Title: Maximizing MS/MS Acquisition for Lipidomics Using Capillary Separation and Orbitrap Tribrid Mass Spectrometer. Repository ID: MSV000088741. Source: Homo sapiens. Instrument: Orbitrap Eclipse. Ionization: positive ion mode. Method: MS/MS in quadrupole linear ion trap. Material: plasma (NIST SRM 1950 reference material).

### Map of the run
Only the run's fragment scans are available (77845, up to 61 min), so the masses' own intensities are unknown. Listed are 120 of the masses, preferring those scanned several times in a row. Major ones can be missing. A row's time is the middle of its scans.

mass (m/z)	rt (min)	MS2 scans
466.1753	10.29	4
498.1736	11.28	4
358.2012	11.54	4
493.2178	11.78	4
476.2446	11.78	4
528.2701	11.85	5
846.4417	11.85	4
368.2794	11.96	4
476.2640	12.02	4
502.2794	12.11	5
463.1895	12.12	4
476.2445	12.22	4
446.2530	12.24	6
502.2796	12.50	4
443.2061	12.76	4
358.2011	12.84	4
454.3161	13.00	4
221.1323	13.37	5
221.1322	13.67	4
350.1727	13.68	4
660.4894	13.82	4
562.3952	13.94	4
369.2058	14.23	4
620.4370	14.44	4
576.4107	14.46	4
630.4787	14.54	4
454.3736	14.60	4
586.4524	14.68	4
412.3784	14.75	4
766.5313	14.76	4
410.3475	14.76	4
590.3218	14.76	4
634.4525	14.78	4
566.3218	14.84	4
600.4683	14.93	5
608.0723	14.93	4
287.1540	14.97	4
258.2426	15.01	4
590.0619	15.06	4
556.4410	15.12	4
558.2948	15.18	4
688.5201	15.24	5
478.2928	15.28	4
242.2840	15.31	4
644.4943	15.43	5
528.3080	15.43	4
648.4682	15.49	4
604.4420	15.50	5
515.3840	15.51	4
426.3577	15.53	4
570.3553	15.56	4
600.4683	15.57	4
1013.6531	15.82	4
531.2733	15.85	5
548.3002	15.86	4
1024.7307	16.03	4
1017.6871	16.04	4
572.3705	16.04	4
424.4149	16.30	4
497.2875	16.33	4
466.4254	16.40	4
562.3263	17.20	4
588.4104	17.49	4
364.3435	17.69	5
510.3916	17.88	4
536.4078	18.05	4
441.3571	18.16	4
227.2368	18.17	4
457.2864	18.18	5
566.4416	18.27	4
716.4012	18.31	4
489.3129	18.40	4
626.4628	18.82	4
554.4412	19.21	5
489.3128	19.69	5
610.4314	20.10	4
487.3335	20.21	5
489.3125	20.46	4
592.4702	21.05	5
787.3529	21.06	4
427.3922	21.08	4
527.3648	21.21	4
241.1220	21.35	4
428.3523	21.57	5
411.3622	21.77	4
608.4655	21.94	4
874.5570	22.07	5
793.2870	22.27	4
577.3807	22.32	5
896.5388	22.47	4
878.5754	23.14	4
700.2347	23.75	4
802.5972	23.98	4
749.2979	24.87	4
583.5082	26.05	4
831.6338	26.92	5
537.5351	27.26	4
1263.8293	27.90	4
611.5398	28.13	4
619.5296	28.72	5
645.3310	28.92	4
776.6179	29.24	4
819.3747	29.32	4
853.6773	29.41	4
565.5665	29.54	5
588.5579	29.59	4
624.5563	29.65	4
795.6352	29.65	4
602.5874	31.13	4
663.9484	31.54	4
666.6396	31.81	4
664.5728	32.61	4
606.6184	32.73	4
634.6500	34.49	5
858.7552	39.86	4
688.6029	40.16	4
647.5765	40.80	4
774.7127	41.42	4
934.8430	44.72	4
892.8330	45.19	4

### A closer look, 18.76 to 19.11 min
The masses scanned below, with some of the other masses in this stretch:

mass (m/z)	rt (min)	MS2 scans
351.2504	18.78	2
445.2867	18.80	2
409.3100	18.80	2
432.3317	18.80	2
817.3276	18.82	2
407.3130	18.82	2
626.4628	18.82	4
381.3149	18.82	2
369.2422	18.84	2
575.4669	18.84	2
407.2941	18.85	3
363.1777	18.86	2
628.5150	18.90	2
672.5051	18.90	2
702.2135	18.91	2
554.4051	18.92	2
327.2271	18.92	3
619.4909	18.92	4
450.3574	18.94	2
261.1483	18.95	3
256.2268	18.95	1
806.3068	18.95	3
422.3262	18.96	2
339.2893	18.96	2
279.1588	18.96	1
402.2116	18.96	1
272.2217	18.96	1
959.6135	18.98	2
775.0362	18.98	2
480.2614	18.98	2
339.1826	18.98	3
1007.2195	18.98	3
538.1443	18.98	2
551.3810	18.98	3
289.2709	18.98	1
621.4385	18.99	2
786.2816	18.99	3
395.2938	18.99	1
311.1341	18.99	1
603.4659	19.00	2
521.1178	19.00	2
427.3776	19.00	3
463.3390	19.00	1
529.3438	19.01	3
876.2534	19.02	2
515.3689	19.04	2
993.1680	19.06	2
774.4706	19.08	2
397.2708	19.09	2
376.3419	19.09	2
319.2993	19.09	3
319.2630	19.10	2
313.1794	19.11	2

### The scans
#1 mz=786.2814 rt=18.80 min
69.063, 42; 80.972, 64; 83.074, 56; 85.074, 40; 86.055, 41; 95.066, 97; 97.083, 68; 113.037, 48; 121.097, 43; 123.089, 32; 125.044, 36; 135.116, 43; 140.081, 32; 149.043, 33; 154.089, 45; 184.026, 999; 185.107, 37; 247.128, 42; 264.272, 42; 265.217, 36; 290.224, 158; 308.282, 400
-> Tentative composition C35H48NO19+. A better scan would help confirm this. Much of the strong signal is not assigned to this ion.

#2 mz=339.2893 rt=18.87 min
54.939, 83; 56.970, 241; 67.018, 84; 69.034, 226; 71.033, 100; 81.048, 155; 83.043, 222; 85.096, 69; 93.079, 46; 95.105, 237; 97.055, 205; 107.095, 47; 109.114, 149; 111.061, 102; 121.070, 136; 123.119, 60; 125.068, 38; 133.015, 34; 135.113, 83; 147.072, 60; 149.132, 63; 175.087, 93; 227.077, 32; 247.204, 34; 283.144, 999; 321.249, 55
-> Tentative composition C21H39O3+. Much of the strong signal is not assigned to this ion.

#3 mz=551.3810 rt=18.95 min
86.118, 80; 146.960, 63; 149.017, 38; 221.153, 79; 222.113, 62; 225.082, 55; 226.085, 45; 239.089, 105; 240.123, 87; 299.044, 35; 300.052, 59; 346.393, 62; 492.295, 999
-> Tentative composition C27H56N2O7P+. This ion alone may not settle the call.

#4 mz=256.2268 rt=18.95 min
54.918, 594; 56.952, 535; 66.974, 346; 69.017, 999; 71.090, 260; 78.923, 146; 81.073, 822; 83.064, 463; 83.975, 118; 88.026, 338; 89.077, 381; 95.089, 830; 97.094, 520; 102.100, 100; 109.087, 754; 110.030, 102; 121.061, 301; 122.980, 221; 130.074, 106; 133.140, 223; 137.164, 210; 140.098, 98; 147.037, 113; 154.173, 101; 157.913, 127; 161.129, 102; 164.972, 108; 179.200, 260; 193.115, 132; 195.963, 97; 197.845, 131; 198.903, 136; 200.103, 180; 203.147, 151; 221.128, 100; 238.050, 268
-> Tentative composition C15H30NO2+. Much of the strong signal is not assigned to this ion.

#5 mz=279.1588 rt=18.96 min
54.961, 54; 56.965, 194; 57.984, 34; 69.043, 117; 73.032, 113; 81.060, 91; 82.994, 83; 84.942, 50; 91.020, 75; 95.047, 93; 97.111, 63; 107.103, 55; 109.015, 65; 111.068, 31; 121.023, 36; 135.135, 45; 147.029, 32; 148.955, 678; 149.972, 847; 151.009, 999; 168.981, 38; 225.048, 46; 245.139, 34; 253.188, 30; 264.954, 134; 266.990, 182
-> The ion is C16H23O4+. A better scan would help confirm this. Much of the strong signal is not assigned to this ion.

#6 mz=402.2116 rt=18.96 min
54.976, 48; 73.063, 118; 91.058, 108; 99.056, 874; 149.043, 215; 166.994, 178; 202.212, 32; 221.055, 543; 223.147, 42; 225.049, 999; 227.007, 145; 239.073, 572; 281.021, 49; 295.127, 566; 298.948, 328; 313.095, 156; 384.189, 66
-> Likely siloxane background ion. A better scan would help confirm this. Confidence 0.93.

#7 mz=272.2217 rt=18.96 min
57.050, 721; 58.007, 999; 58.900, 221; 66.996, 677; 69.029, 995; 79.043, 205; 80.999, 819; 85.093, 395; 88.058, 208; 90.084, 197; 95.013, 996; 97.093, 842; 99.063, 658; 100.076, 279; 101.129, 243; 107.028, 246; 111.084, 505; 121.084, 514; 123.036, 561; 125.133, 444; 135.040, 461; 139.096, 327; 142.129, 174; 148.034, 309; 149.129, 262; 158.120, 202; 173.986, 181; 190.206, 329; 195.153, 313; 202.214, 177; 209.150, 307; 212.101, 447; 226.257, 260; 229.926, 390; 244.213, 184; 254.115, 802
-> Tentative composition C15H30NO3+. Much of the strong signal is not assigned to this ion.

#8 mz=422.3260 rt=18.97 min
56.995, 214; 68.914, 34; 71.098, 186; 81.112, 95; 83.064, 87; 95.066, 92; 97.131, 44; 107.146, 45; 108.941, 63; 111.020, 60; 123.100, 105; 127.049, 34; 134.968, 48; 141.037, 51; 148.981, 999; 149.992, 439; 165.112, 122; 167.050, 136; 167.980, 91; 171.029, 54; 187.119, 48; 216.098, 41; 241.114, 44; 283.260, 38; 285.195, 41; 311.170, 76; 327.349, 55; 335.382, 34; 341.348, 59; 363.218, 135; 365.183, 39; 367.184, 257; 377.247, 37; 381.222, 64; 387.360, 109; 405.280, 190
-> The ion is C25H44NO4+. A better scan would help confirm this. Much of the strong signal is not assigned to this ion.

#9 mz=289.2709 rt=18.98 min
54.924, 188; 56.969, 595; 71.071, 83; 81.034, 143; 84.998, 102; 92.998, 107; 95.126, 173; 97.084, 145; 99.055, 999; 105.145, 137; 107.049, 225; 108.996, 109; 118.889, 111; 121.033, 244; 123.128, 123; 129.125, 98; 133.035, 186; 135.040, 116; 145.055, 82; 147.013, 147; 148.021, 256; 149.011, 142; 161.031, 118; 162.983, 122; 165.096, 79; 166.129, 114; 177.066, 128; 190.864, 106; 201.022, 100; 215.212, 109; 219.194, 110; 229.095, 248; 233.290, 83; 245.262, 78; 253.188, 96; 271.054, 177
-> Formula: undetermined. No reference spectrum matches.

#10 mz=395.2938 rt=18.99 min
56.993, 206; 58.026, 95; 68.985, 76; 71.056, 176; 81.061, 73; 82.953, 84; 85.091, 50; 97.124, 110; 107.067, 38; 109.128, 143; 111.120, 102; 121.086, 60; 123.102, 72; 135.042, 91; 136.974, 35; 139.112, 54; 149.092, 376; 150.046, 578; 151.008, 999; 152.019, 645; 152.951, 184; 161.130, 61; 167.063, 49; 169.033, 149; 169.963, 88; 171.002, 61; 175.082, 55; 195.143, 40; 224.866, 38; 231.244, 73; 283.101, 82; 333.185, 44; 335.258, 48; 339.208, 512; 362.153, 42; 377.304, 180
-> Formula: undetermined. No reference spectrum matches.

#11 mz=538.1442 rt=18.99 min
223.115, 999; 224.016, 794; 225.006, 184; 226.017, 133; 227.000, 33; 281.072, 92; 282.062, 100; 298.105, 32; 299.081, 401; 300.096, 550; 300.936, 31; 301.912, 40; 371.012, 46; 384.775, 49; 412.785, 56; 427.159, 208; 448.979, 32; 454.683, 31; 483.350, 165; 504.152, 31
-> Likely siloxane background ion. A better scan would help confirm this. Confidence 0.93.

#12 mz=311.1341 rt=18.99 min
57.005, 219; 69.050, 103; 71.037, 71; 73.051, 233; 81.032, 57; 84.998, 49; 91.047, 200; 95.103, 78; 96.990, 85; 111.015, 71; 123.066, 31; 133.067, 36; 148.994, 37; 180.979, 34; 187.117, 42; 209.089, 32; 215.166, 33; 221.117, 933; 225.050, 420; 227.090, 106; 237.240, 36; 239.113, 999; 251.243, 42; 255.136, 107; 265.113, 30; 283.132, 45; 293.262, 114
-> Likely siloxane background ion. A better scan would help confirm this. Confidence 0.93.

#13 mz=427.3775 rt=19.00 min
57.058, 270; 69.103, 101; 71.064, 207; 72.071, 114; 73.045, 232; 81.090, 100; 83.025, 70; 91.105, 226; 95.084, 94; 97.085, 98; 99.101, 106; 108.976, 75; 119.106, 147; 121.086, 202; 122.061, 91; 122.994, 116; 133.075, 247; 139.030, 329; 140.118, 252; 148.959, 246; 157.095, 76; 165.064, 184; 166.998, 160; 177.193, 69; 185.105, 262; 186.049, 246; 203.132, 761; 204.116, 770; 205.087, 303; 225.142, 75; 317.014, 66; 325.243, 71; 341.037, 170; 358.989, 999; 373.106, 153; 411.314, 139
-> The ion is C26H51O4+. A better scan would help confirm this. Much of the strong signal is not assigned to this ion.

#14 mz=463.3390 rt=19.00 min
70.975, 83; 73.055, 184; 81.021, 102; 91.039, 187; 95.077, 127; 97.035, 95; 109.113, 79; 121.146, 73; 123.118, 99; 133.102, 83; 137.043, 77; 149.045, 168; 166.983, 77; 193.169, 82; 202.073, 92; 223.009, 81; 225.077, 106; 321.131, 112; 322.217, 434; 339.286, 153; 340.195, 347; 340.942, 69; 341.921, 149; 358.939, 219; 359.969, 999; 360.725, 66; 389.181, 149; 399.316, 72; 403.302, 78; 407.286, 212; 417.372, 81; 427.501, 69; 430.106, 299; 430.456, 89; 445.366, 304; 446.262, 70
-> Formula: undetermined. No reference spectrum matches.

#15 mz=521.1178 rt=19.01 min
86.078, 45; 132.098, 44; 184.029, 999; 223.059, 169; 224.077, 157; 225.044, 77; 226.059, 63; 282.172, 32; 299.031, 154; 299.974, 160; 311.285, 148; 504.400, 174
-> Likely siloxane background ion. A better scan would help confirm this. Confidence 0.93.

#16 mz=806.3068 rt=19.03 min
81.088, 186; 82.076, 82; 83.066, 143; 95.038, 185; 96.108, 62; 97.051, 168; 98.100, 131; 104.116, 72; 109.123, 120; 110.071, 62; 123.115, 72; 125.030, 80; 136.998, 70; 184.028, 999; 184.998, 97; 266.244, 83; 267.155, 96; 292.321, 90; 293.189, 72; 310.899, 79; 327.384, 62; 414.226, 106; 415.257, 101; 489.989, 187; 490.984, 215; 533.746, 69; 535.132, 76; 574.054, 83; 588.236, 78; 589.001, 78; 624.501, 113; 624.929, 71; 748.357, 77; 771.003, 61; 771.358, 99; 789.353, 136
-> Formula: undetermined. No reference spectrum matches.

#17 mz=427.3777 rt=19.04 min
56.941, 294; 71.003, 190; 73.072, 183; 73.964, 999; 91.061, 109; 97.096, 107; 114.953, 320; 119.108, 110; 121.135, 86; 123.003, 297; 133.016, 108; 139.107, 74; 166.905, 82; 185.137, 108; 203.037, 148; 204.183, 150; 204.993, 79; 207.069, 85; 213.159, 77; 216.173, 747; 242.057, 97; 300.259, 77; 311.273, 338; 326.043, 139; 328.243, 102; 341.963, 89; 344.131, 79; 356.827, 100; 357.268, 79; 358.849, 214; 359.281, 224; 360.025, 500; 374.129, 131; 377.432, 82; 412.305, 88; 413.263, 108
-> The ion is C26H51O4+. A better scan would help confirm this. Much of the strong signal is not assigned to this ion.

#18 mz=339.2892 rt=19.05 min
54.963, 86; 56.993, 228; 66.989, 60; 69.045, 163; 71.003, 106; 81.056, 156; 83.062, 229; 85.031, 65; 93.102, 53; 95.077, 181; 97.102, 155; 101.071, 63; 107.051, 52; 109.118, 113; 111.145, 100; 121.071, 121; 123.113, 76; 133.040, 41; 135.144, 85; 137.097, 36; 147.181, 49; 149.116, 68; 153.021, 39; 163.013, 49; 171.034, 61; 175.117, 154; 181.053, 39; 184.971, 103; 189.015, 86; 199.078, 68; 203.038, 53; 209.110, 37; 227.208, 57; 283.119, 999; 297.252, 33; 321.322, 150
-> Formula: undetermined. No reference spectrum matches.

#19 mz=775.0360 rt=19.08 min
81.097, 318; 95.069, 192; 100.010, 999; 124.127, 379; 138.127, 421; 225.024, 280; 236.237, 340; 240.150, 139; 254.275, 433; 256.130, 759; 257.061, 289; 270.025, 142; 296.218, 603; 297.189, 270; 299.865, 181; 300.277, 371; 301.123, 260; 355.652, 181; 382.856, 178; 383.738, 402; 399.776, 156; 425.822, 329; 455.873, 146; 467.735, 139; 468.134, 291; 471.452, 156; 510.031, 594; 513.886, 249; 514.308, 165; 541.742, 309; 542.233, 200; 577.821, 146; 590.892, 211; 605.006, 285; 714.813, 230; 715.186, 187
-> Formula: undetermined. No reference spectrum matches.

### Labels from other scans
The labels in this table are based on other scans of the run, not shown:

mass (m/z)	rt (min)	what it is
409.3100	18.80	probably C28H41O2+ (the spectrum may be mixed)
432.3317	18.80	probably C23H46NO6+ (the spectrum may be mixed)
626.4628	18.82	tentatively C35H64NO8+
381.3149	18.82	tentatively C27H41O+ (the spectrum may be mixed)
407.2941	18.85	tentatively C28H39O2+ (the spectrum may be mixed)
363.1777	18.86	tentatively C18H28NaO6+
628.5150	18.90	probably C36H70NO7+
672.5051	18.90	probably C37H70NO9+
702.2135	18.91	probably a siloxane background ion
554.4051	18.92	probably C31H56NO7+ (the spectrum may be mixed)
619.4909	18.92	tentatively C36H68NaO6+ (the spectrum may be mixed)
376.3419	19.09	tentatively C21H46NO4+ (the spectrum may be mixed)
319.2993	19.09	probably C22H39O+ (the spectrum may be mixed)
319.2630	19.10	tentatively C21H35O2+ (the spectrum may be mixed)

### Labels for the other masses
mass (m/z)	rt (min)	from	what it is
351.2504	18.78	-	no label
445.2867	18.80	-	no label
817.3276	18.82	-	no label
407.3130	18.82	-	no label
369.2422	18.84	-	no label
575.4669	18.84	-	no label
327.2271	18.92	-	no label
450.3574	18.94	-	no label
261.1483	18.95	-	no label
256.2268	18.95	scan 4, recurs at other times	tentatively C15H30NO2+ (the spectrum may be mixed) (perhaps background, or a peak's tail)
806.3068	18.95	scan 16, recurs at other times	no label (perhaps background, or a peak's tail)
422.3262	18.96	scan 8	probably C25H44NO4+ (the spectrum may be mixed)
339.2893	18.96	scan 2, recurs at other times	tentatively C21H39O3+ (the spectrum may be mixed) (perhaps background, or a peak's tail)
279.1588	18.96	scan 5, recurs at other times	probably C16H23O4+ (the spectrum may be mixed) (perhaps background, or a peak's tail)
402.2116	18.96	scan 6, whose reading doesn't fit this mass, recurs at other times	no label (perhaps background, or a peak's tail)
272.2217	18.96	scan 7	tentatively C15H30NO3+ (the spectrum may be mixed)
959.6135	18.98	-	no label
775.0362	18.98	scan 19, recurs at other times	no label (perhaps background, or a peak's tail)
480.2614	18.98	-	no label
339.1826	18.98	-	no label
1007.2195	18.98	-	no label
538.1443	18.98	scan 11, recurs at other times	probably a siloxane background ion (perhaps background, or a peak's tail)
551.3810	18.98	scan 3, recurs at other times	tentatively C27H56N2O7P+ (perhaps background, or a peak's tail)
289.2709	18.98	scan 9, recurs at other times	no label (perhaps background, or a peak's tail)
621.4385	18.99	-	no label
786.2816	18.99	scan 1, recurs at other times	tentatively C35H48NO19+ (the spectrum may be mixed) (perhaps background, or a peak's tail)
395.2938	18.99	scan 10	no label
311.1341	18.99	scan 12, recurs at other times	probably a siloxane background ion (perhaps background, or a peak's tail)
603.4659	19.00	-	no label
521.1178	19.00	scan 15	probably a siloxane background ion
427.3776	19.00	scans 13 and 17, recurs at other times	probably C26H51O4+ (the spectrum may be mixed) (perhaps background, or a peak's tail)
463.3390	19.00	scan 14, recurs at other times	no label (perhaps background, or a peak's tail)
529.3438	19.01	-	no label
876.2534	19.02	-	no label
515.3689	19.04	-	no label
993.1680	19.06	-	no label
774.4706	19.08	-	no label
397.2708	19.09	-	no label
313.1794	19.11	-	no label